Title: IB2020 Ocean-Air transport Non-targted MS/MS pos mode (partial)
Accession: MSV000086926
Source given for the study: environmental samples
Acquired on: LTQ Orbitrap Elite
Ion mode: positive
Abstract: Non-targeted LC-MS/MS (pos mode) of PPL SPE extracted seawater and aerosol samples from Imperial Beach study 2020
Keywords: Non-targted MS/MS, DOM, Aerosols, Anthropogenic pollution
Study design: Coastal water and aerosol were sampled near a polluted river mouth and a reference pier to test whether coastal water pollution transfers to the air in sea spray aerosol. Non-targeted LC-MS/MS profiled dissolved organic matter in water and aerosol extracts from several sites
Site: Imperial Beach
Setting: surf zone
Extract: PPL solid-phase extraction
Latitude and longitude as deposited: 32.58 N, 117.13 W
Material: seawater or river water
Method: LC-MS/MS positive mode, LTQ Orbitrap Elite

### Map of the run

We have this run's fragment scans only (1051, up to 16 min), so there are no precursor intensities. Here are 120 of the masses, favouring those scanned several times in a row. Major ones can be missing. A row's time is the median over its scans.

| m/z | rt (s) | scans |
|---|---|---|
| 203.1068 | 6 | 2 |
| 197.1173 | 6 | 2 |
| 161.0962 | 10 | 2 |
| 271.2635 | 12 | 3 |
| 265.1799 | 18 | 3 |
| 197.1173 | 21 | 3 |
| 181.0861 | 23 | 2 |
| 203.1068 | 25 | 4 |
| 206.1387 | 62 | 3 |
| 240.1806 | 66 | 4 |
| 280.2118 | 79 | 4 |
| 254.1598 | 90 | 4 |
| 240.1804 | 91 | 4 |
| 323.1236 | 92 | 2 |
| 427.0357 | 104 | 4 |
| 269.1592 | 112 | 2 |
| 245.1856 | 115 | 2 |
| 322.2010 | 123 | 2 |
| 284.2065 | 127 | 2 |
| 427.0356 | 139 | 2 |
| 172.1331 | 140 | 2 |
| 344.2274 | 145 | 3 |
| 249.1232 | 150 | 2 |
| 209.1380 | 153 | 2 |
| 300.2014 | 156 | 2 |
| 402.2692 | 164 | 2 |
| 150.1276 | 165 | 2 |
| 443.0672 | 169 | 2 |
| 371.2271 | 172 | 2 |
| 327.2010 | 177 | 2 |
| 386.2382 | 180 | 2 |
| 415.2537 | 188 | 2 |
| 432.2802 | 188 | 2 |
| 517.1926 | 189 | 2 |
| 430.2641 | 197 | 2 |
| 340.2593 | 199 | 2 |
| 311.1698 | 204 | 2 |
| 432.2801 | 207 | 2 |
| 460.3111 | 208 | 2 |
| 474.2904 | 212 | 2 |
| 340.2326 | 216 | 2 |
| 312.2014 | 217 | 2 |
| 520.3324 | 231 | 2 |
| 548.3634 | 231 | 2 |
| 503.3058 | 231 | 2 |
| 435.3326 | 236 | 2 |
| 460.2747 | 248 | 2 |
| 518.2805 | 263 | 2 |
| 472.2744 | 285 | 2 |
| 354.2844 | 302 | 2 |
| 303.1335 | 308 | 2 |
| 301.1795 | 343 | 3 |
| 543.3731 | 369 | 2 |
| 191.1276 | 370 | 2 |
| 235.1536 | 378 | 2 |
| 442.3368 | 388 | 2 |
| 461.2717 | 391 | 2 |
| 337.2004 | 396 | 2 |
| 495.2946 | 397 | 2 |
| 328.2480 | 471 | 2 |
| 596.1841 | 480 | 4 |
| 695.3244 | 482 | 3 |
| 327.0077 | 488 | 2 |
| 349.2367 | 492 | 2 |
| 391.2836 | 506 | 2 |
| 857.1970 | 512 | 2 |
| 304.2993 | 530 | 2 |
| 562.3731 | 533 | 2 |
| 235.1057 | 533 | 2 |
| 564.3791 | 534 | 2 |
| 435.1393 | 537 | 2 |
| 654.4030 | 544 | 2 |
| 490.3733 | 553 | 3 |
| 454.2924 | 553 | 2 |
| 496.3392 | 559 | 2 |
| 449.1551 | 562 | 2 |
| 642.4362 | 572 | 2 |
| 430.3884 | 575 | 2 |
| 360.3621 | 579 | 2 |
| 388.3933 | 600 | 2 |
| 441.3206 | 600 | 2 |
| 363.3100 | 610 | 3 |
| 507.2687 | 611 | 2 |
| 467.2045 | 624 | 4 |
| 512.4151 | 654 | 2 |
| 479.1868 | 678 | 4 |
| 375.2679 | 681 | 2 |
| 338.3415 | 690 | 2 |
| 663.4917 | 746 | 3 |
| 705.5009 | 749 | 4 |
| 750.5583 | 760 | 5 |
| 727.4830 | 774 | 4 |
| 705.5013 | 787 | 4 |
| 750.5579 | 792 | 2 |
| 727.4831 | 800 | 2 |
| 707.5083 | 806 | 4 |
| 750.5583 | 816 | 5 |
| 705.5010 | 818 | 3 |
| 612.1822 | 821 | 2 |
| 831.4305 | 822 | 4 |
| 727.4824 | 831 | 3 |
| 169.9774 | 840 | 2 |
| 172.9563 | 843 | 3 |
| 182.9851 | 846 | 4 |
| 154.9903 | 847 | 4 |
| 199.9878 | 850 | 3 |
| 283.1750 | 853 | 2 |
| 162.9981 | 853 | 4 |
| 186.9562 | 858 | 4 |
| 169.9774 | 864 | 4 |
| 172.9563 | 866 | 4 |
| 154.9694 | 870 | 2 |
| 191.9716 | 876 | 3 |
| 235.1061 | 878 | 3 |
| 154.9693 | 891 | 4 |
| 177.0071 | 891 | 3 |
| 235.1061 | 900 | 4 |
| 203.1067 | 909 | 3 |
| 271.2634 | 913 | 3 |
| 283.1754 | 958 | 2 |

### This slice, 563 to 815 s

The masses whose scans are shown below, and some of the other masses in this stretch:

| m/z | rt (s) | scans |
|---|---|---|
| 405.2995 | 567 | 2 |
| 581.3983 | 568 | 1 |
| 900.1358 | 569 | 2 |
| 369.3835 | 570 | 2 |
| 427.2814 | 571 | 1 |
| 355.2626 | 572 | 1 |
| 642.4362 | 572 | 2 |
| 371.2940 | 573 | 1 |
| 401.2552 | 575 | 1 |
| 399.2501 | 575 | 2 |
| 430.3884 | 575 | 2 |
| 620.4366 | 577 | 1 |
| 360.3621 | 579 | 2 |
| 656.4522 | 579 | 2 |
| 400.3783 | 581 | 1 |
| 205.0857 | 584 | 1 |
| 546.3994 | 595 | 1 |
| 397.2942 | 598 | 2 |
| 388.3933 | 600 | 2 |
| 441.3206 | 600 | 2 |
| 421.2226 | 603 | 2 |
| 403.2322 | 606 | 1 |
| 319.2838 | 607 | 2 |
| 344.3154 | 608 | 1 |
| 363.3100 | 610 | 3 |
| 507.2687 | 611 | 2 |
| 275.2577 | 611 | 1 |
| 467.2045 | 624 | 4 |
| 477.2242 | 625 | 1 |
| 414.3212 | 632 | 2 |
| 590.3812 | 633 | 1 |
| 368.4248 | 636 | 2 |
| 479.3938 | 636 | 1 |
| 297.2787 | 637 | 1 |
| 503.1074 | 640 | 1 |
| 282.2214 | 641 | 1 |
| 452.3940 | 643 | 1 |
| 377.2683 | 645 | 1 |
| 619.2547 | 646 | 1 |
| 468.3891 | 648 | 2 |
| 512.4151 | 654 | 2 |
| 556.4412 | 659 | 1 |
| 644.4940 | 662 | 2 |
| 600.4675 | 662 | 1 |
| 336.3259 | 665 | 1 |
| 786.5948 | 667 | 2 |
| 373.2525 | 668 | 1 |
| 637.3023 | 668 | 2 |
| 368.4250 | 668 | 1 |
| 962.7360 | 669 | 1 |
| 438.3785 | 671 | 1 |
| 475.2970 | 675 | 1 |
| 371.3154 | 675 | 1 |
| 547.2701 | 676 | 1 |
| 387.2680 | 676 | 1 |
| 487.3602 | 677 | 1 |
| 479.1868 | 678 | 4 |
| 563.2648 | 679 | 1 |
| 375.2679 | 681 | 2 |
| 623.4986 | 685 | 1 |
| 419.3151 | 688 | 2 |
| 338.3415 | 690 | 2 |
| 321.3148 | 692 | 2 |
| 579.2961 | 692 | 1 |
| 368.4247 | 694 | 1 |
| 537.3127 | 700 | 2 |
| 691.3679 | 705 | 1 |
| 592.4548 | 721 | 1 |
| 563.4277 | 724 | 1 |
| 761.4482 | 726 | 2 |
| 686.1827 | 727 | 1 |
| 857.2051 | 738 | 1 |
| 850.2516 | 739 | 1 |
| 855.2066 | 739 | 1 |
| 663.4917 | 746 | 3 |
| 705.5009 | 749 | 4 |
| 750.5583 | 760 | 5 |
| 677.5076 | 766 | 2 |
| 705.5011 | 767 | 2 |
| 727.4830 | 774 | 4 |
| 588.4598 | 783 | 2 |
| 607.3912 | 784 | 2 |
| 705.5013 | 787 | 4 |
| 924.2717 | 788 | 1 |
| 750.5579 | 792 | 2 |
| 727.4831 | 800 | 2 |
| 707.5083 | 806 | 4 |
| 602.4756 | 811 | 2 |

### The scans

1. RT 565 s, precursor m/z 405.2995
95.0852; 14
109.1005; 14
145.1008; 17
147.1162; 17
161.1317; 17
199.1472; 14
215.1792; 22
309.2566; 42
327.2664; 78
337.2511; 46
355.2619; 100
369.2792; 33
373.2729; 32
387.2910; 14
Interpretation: Level 3: C25H40O4 | [M+H]+ | methyl (3alpha)-3-hydroxy-12-oxocholan-24-oate or isomer | COC(=O)CCC(C)C1CCC2C3CCC4CC(O)CCC4(C)C3CC(=O)C12C.
Peak formulas, by exact mass: 95.0852 = C7H11+ | 109.1005 = C8H13+ | 145.1008 = C11H13+ | 147.1162 = C11H15+ | 161.1317 = C12H17+ | 199.1472 = C15H19+ | 215.1792 = C16H23+ | 309.2566 = C23H33+ | 327.2664 = C23H35O+ | 337.2511 = C24H33O+ | 355.2619 = C24H35O2+ | 373.2729 = C24H37O3+

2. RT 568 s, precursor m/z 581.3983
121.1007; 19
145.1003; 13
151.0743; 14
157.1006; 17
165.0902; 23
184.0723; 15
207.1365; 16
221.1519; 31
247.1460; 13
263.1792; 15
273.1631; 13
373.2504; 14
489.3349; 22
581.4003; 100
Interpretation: By mass alone: 165.0902 C10H13O2+, 157.1006 C12H13+, 145.1003 C11H13+, 121.1007 C9H13+. No formula scored well. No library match.

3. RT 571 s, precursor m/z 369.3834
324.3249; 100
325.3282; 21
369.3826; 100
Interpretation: [M+H]+ of C23H48N2O; probably Stearamidopropyl dimethylamine, CCCCCCCCCCCCCCCCCC(=O)NCCCN(C)C or a near isomer. Estimated probability 0.78. Likely class: Fatty Acyls.
Peak formulas, by exact mass: 324.3249 = C21H42NO+ | 369.3826 = C23H49N2O+ precursor

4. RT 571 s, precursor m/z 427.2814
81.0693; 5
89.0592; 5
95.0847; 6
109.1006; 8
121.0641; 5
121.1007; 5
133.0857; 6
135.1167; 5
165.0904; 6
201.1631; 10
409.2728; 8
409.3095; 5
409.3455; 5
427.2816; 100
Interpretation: Appears at about the same time as scan 1, and the two masses fit one molecule, C25H40O4, as [M+H]+ there and [M+Na]+ here. methyl (3alpha)-3-hydroxy-12-oxocholan-24-oate, COC(=O)CCC(C)C1CCC2C3CCC4CC(O)CCC4(C)C3CC(=O)C12C or a close isomer (C25H40O4, [M+Na]+). Estimated probability 0.91. Likely class: Steroids and steroid derivatives. Another ion of the same compound would help confirm this.
Peak formulas, by exact mass: 81.0693 = C6H9+ | 95.0847 = C7H11+ | 109.1006 = C8H13+ | 121.0641 = C8H9O+ | 121.1007 = C9H13+ | 135.1167 = C10H15+ | 165.0904 = C10H13O2+ | 201.1631 = C15H21+ | 427.2816 = C25H40NaO4+ precursor

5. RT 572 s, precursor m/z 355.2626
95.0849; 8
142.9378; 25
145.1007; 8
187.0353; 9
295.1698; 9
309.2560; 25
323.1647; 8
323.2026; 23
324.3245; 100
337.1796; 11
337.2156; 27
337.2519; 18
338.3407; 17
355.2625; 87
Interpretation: Ion formula probably C24H35O2+. This scan alone may not settle the call.

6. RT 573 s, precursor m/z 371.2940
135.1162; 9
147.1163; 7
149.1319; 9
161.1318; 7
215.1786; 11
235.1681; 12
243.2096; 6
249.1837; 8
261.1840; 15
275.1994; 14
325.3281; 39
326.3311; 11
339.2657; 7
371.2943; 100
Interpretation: Composition C25H39O2+; not identified further. Estimated probability 1.00. Likely class: Steroids and steroid derivatives.
Peak formulas, by exact mass: 135.1162 = C10H15+ | 147.1163 = C11H15+ | 149.1319 = C11H17+ | 161.1318 = C12H17+ | 215.1786 = C16H23+ | 235.1681 = C15H23O2+ | 243.2096 = C18H27+ | 249.1837 = C16H25O2+ | 261.1840 = C17H25O2+ | 275.1994 = C18H27O2+ | 339.2657 = C24H35O+ | 371.2943 = C25H39O2+ precursor

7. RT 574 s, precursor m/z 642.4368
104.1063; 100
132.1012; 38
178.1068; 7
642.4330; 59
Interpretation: Ion formula probably C38H60NO7+. Estimated probability 0.70.
Structure candidates for C38H59NO7 [M+H]+, most likely first: CCC=CCC=CCC=CCC=CCC=CCC=CCC=CCC=CCCC(=O)OCC(O)COC(OCC[N+](C)(C)C)C(=O)[O-] (in silico) (0.14) | none of these (0.86)
Peak formulas, by exact mass: 104.1063 = C5H14NO+ | 132.1012 = C6H14NO2+ | 178.1068 = C7H16NO4+ | 642.4330 = C38H60NO7+ precursor

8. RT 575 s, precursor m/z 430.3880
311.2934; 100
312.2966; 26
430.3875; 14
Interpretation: [M]+ of C25H52NO4; a weak lead is bis(2-hydroxyethyl)-methyl-(2-octadecanoyloxyethyl)azanium, CCCCCCCCCCCCCCCCCC(=O)OCC[N+](C)(CCO)CCO or something close to it. Estimated probability 0.62.
Peak formulas, by exact mass: 311.2934 = C20H39O2+ | 430.3875 = C25H52NO4+ precursor

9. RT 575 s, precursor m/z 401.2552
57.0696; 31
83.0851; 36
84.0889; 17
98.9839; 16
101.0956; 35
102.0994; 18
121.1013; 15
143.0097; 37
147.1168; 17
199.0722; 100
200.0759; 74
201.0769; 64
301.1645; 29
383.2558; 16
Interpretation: By mass alone: 101.0956 C6H13O+, 83.0851 C6H11+, 57.0696 C4H9+. No formula scored well. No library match.

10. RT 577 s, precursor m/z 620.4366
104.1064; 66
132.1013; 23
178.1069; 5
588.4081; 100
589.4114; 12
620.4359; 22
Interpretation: Composition C32H62NO10+; not identified further. This scan alone may not settle the call. Estimated probability 0.97.
Peak formulas, by exact mass: 178.1069 = C7H16NO4+ | 588.4081 = C31H58NO9+ | 620.4359 = C32H62NO10+ precursor

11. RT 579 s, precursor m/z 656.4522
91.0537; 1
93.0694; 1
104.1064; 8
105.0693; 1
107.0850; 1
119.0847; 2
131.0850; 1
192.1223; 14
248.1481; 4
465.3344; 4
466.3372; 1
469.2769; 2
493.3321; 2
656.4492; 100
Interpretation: By mass alone: 131.0850 C10H11+, 119.0847 C9H11+, 107.0850 C8H11+, 105.0693 C8H9+, 104.1064 C5H14NO+, 93.0694 C7H9+, 91.0537 C7H7+. Possible markers: 104.1064 (choline). No formula scored well. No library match.

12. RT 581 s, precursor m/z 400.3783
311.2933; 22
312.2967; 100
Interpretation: Ion formula probably C24H50NO3+. Some main peaks are unassigned, so the spectrum may be mixed.

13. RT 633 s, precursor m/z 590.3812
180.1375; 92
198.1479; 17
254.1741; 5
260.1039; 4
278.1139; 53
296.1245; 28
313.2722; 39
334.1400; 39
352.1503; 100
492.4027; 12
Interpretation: Losses from the precursor: H3PO4 to 492.4027. Tentative formulas, best first: C30H57NO8P+, score 0.63. The first would be C30H56NO8P as [M+H]+. If C30H57NO8P+: assigned ions: 492.4027 C30H54NO4+, 352.1503 C14H27NO7P+, 334.1400 C14H25NO6P+, 313.2722 C19H37O3+, 296.1245 C11H23NO6P+, 278.1139 C11H21NO5P+, 260.1039 C11H19NO4P+, 254.1741 C14H24NO3+, 198.1479 C11H20NO2+, 180.1375 C11H18NO+. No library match.

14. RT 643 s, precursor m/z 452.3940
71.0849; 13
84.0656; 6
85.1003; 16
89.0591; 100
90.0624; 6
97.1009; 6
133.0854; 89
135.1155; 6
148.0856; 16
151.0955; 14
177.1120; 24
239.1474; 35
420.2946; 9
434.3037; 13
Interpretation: Ion C24H54NO6+, likely [M+NH4]+ of C24H50O6; structure open. Estimated probability 0.92. Likely class: Organooxygen compounds.
Peak formulas, by exact mass: 71.0849 = C5H11+ | 85.1003 = C6H13+ | 97.1009 = C7H13+ | 135.1155 = C10H15+ | 151.0955 = C6H15O4+ | 239.1474 = C10H23O6+

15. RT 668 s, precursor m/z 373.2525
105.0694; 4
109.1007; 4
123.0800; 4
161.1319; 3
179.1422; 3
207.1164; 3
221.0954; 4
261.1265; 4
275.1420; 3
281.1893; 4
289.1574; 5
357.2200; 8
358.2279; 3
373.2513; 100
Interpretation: Composition C27H33O+; not identified further. This scan alone may not settle the call. Estimated probability 0.90.
Peak formulas, by exact mass: 105.0694 = C8H9+ | 109.1007 = C8H13+ | 123.0800 = C8H11O+ | 161.1319 = C12H17+ | 179.1422 = C12H19O+ | 207.1164 = C16H15+ | 221.0954 = C16H13O+ | 261.1265 = C19H17O+ | 275.1420 = C20H19O+ | 281.1893 = C20H25O+ | 289.1574 = C21H21O+ | 357.2200 = C26H29O+ | 358.2279 = C26H30O+• | 373.2513 = C27H33O+ precursor

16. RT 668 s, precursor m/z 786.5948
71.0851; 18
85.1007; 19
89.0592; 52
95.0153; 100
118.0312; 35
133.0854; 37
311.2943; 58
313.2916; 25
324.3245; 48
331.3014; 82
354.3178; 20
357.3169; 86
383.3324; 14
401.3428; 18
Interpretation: Ion formula probably C40H84NO13+. This scan alone may not settle the call.

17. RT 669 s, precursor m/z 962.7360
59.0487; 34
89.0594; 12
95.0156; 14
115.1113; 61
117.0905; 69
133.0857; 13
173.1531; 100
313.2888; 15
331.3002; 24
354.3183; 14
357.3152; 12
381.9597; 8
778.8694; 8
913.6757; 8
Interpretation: By mass alone: 173.1531 C10H21O2+, 133.0857 C6H13O3+, 117.0905 C6H13O2+, 115.1113 C7H15O+, 89.0594 C4H9O2+, 59.0487 C3H7O+. No formula scored well. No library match.

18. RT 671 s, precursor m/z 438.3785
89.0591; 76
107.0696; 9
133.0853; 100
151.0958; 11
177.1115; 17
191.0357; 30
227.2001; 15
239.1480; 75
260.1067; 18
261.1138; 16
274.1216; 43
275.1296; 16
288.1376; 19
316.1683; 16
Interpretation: Ion C23H52NO6+, likely [M+NH4]+ of C23H48O6; structure open. This scan alone may not settle the call. Estimated probability 0.70.
Structure candidates for C23H48O6 [M+NH4]+, most likely first: 2-[2-[2-[2-(2-tridecoxyethoxy)ethoxy]ethoxy]ethoxy]ethanol, CCCCCCCCCCCCCOCCOCCOCCOCCOCCO (0.24) | CCCCCCCCC(CCCC)OCCOCCOCCOCCOCCO (0.03) | none of these (0.73)
Peak formulas, by exact mass: 107.0696 = C4H11O3+ | 151.0958 = C6H15O4+ | 227.2001 = C14H27O2+ | 239.1480 = C10H23O6+

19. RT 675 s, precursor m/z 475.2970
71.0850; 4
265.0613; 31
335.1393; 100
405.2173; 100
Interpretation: Ion formula probably C28H44O4P+. Estimated probability 0.85. Likely class: Organic phosphoric acids and derivatives.
Peak formulas, by exact mass: 71.0850 = C5H11+ | 265.0613 = C13H14O4P+ | 335.1393 = C18H24O4P+ | 405.2173 = C23H34O4P+

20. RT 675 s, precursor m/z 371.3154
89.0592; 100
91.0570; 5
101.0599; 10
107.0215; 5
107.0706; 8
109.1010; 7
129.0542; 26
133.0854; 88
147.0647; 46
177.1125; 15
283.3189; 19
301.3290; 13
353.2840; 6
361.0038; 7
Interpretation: Ion C22H43O4+, likely [M+H]+ of C22H42O4; structure open. Estimated probability 0.91.
Peak formulas, by exact mass: 101.0599 = C5H9O2+ | 107.0706 = C4H11O3+ | 109.1010 = C8H13+ | 129.0542 = C6H9O3+ | 147.0647 = C6H11O4+

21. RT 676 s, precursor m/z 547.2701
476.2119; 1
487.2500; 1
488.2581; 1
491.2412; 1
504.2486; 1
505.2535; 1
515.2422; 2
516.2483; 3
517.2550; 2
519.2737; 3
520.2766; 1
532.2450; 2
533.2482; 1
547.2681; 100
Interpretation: Ion formula probably C34H35N4O3+. Estimated probability 0.54.
Structure candidates for C34H34N4O3 [M+H]+, most likely first: C=CC1=C(C)C2=NC1=CC1=NC(=CC3=C(C)C4=C(O)C5(OC)C(=O)CCC6C(=C5C4=N3)NC(=C2)C6C)C(CC)=C1C (0.45) | none of these (0.55)
Peak formulas, by exact mass: 491.2412 = C31H31N4O2+ | 504.2486 = C32H32N4O2+• | 515.2422 = C33H31N4O2+ | 516.2483 = C33H32N4O2+• | 519.2737 = C33H35N4O2+ | 532.2450 = C33H32N4O3+• | 547.2681 = C34H35N4O3+ precursor

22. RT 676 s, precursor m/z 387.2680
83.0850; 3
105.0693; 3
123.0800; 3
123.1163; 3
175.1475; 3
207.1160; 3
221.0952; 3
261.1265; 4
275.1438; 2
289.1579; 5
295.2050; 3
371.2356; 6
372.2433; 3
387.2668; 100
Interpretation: Tentative formulas, best first: C28H35O+, score 0.88. If C28H35O+: assigned product ions: 371.2356 C27H31O+, 295.2050 C21H27O+, 289.1579 C21H21O+, 261.1265 C19H17O+, 221.0952 C16H13O+, 207.1160 C16H15+, 175.1475 C13H19+, 123.1163 C9H15+, 123.0800 C8H11O+, 105.0693 C8H9+, 83.0850 C6H11+. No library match.

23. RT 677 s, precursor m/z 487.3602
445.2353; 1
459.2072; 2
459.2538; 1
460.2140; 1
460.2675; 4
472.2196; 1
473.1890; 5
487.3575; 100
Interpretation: Composition C25H52NaO7+; not identified further. Another ion of the same compound would help confirm this.

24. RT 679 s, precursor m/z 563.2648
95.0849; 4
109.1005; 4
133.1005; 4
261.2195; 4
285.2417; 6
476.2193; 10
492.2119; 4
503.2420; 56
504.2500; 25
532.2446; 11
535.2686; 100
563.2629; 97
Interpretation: Ion formula probably C34H35N4O4+. Estimated probability 0.80. Likely class: Tetrapyrroles and derivatives. This scan alone may not settle the call.
Structure candidates for C34H34N4O4 [M+H]+, most likely first: C=CC1=C(C)c2cc3[nH]c(cc4nc(cc5[nH]c(cc1n2)c(C)c5CCC(=O)O)C(CCOC=O)=C4C)c(C)c3C=C (0.15) | none of these (0.85)
Peak formulas, by exact mass: 95.0849 = C7H11+ | 109.1005 = C8H13+ | 133.1005 = C10H13+ | 476.2193 = C32H30NO3+ | 503.2420 = C32H31N4O2+ | 532.2446 = C33H32N4O3+• | 535.2686 = C33H35N4O3+ | 563.2629 = C34H35N4O4+ precursor

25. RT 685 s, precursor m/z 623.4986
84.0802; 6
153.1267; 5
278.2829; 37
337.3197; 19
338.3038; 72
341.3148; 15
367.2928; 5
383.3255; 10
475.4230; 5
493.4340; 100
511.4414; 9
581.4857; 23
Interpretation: Ion formula probably C36H67N2O6+. Estimated probability 0.51.
Peak formulas, by exact mass: 84.0802 = C5H10N+ | 153.1267 = C10H17O+ | 278.2829 = C19H36N+ | 337.3197 = C21H41N2O+ | 338.3038 = C21H40NO2+ | 341.3148 = C20H41N2O2+ | 367.2928 = C21H39N2O3+ | 383.3255 = C22H43N2O3+ | 475.4230 = C30H55N2O2+ | 493.4340 = C30H57N2O3+ | 581.4857 = C34H65N2O5+

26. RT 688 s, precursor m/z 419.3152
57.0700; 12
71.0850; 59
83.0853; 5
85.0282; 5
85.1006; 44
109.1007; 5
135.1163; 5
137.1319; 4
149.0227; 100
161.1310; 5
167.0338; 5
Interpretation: Tentative formulas, best first: C26H43O4+, score 0.88. If C26H43O4+: assigned ions: 167.0338 C8H7O4+, 161.1310 C12H17+, 149.0227 C8H5O3+, 137.1319 C10H17+, 135.1163 C10H15+, 109.1007 C8H13+, 85.1006 C6H13+, 85.0282 C4H5O2+, 83.0853 C6H11+, 71.0850 C5H11+, 57.0700 C4H9+. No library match.

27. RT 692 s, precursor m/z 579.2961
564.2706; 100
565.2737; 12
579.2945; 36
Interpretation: Ion C35H39N4O4+, likely [M+H]+ of C35H38N4O4; structure open. Estimated probability 0.73.
Structure candidates for C35H38N4O4 [M+H]+, most likely first: CCC1=C(C)C2=NC1=CC1=C(C)C3=C(O)CC(=C4NC(=C(C)C5=NC(=C2)C(C(C)=O)=C5C)C(C)C4CCC(=O)OC)C3=N1 (0.14) | CCC(O)=C1C2=NC(=C1C)C=C1NC(=C3CC(=O)C4=C(C)C(=CC5=NC(=C2)C(C)=C5CC)N=C34)C(CCC(=O)OC)C1C (0.09) | none of these (0.77)
Peak formulas, by exact mass: 564.2706 = C34H36N4O4+• | 579.2945 = C35H39N4O4+ precursor

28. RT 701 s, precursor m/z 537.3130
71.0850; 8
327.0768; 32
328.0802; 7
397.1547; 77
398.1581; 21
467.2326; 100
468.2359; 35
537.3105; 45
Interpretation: [M+H]+ of C33H45O4P; a weak lead is tris[4-(2-methylbutan-2-yl)phenyl] phosphate, CCC(C)(C)c1ccc(OP(=O)(Oc2ccc(C(C)(C)CC)cc2)Oc2ccc(C(C)(C)CC)cc2)cc1 or something close to it. Estimated probability 0.50.
Structure candidates for C33H45O4P [M+H]+, most likely first: tris[4-(2-methylbutan-2-yl)phenyl] phosphate, CCC(C)(C)c1ccc(OP(=O)(Oc2ccc(C(C)(C)CC)cc2)Oc2ccc(C(C)(C)CC)cc2)cc1 (0.42) | tris[2-(2-methylbutan-2-yl)phenyl] phosphate, CCC(C)(C)c1ccccc1OP(=O)(Oc1ccccc1C(C)(C)CC)Oc1ccccc1C(C)(C)CC (0.10) | none of these (0.48)
Peak formulas, by exact mass: 71.0850 = C5H11+ | 327.0768 = C18H16O4P+ | 397.1547 = C23H26O4P+ | 467.2326 = C28H36O4P+ | 537.3105 = C33H46O4P+ precursor

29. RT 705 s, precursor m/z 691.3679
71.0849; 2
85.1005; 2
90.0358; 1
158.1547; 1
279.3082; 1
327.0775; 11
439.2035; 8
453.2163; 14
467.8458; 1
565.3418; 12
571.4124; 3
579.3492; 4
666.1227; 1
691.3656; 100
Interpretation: By mass alone: 85.1005 C6H13+, 71.0849 C5H11+. No formula scored well. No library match.

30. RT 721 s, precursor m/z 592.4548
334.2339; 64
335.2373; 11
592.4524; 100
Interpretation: Ion C33H63NNaO6+, likely [M+Na]+ of C33H63NO6; structure open. Estimated probability 0.90. Likely class: Carboxylic acids and derivatives.
Structure candidates for C33H63NO6 [M+Na]+, most likely first: CC(C)CCCCCCCCCCC(CC(=O)NCC(=O)O)OC(=O)CC(O)CCCCCCCCCC(C)C (in silico) (0.12) | COC(=O)CNC(=O)CC(CCCCCCCCCC(C)C)OC(=O)CC(O)CCCCCCCCCC(C)C (in silico) (0.05) | none of these (0.83)
Peak formulas, by exact mass: 334.2339 = C18H33NNaO3+ | 592.4524 = C33H63NNaO6+ precursor

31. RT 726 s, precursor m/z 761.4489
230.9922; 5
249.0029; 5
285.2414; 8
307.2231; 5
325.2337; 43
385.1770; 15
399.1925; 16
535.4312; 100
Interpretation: A weak lead: SQDG 28:0, C37H70O12S, [M+Na]+. Estimated probability 0.58.
Peak formulas, by exact mass: 249.0029 = C6H10NaO7S+ | 285.2414 = C17H33O3+ | 307.2231 = C17H32NaO3+ | 325.2337 = C17H34NaO4+ | 535.4312 = C31H60NaO5+

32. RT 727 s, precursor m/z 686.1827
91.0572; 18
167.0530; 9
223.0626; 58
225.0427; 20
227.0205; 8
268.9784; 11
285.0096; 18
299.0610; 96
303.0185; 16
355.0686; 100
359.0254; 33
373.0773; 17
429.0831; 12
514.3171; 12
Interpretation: Reads as siloxane background ion. Estimated probability 0.95.

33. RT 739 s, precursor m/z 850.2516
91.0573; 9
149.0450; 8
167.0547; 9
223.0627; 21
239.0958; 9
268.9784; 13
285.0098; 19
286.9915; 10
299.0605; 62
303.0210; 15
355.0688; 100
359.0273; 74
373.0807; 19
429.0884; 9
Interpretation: Reads as siloxane background ion. Estimated probability 0.95.

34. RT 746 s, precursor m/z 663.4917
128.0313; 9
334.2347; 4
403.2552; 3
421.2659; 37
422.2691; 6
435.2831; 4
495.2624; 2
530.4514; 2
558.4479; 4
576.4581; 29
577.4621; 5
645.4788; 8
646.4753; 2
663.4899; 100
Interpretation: [M+Na]+ of C36H68N2O7; a weak lead is Topostin D (D640), CCCCCCCCCCCCCC(CC(=O)NCC(=O)NC(CO)C(=O)O)OC(=O)CCCCCCCCCCCC(C)C or something close to it. Estimated probability 0.53. Likely class: Carboxylic acids and derivatives.
Peak formulas, by exact mass: 128.0313 = C3H7NNaO3+ | 403.2552 = C21H36N2NaO4+ | 421.2659 = C21H38N2NaO5+ | 530.4514 = C32H61NNaO3+ | 645.4788 = C36H66N2NaO6+ | 663.4899 = C36H68N2NaO7+ precursor

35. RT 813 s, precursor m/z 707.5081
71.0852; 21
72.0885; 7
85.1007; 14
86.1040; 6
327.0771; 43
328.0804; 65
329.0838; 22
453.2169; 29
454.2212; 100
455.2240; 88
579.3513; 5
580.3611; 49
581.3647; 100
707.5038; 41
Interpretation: By mass alone: 85.1007 C6H13+, 71.0852 C5H11+. No formula scored well. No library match.

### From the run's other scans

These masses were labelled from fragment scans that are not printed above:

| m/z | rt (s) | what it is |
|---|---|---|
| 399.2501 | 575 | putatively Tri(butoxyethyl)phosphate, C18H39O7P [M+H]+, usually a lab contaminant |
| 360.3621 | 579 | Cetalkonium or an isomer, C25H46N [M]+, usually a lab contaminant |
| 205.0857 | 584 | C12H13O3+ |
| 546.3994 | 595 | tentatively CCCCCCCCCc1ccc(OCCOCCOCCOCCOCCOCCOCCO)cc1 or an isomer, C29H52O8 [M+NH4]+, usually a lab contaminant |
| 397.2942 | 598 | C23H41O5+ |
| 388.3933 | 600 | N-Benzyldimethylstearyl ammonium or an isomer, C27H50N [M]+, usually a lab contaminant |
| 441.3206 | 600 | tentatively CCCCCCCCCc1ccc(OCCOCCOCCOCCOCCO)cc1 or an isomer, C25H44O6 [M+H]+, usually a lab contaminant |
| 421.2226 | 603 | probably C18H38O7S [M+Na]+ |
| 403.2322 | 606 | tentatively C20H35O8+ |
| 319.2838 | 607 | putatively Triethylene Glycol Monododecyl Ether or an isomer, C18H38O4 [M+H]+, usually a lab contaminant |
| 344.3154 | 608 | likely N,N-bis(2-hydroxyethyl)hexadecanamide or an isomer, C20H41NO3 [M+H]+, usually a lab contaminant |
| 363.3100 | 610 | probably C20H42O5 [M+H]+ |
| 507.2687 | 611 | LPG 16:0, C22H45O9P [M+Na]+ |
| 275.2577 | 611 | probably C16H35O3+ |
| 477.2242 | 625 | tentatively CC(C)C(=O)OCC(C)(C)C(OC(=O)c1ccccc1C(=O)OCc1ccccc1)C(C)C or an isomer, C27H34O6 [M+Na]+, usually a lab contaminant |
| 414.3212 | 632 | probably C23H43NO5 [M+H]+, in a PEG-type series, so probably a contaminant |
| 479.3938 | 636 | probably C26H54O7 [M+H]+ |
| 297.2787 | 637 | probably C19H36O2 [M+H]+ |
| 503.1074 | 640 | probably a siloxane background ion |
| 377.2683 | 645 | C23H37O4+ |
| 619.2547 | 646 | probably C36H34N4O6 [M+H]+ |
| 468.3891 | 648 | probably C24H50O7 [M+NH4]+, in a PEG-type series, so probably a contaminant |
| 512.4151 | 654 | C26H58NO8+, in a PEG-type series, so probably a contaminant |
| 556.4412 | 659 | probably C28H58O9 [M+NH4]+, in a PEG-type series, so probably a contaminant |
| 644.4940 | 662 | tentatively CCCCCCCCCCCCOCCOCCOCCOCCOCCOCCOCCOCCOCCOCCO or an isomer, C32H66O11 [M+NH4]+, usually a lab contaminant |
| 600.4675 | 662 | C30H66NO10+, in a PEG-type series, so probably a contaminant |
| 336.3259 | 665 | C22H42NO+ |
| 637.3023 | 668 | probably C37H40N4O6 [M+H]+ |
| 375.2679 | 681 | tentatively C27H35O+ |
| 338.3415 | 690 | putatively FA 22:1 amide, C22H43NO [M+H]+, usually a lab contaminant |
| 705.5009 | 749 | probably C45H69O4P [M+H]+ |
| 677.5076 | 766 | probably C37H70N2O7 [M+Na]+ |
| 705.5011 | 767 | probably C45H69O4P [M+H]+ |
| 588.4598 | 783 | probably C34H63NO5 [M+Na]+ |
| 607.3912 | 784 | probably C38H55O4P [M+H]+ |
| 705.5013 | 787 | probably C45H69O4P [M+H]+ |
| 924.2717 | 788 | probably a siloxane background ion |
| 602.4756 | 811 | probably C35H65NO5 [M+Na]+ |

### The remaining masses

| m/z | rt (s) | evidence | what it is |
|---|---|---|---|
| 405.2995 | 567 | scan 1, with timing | probably [M+H]+ of the molecule that gives 427.2814 (C25H40O4) |
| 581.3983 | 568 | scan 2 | not assigned |
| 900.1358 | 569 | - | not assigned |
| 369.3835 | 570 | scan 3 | likely Stearamidopropyl dimethylamine or an isomer, C23H48N2O [M+H]+, usually a lab contaminant |
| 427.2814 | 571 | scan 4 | likely methyl (3alpha)-3-hydroxy-12-oxocholan-24-oate or an isomer, C25H40O4 [M+Na]+ |
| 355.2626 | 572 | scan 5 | tentatively C24H35O2+ |
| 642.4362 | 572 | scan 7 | tentatively C38H60NO7+ |
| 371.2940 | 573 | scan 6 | C25H39O2+ |
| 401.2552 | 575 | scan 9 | not assigned |
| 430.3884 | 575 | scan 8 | tentatively bis(2-hydroxyethyl)-methyl-(2-octadecanoyloxyethyl)azanium or an isomer, C25H52NO4 [M]+, usually a lab contaminant |
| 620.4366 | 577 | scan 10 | probably C32H62NO10+ |
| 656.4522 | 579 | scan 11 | not assigned |
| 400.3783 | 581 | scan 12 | tentatively C24H50NO3+ (the spectrum may be mixed) |
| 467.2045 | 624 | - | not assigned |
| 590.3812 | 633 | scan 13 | not assigned |
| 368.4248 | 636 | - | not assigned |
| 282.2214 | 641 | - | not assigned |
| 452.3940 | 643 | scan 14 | probably C24H50O6 [M+NH4]+ |
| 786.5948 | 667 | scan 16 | tentatively C40H84NO13+ |
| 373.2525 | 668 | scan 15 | probably C27H33O+ |
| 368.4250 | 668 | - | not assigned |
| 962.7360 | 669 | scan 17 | not assigned |
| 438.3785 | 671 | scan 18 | probably C23H48O6 [M+NH4]+ |
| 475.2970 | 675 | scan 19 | tentatively C28H44O4P+ |
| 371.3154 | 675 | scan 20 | probably C22H42O4 [M+H]+ |
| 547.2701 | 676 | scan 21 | tentatively C34H35N4O3+ |
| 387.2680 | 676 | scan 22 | not assigned |
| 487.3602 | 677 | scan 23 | probably C25H52NaO7+ |
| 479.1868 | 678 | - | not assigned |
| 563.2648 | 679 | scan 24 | tentatively C34H35N4O4+ |
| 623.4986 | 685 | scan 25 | tentatively C36H67N2O6+ |
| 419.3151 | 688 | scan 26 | not assigned |
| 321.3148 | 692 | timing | probably [M+H-NH3]+ of the molecule that gives 338.3415 (putatively FA 22:1 amide), usually a lab contaminant |
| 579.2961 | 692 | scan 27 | probably C35H38N4O4 [M+H]+ |
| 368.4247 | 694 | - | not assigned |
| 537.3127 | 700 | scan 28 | tentatively tris[4-(2-methylbutan-2-yl)phenyl] phosphate or an isomer, C33H45O4P [M+H]+, usually a lab contaminant |
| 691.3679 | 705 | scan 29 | not assigned |
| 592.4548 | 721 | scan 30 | probably C33H63NO6 [M+Na]+ |
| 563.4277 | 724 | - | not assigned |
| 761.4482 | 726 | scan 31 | tentatively SQDG 28:0, C37H70O12S [M+Na]+ |
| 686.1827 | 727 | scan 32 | probably a siloxane background ion |
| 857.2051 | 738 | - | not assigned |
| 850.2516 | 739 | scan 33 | probably a siloxane background ion |
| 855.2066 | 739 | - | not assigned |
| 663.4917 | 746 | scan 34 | tentatively Topostin D (D640) or an isomer, C36H68N2O7 [M+Na]+ |
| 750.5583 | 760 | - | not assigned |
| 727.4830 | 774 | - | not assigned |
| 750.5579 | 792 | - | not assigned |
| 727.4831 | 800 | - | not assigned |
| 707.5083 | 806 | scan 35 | not assigned |

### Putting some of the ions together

- At 571 s, 2 masses probably come from one molecule, likely methyl (3alpha)-3-hydroxy-12-oxocholan-24-oate or an isomer (C25H40O4): 427.2814 [M+Na]+ and 405.2995 [M+H]+.
- At 690 s, 2 masses probably come from one molecule, putatively FA 22:1 amide (C22H43NO), usually a lab contaminant: 338.3415 [M+H]+ and 321.3148 [M+H-NH3]+.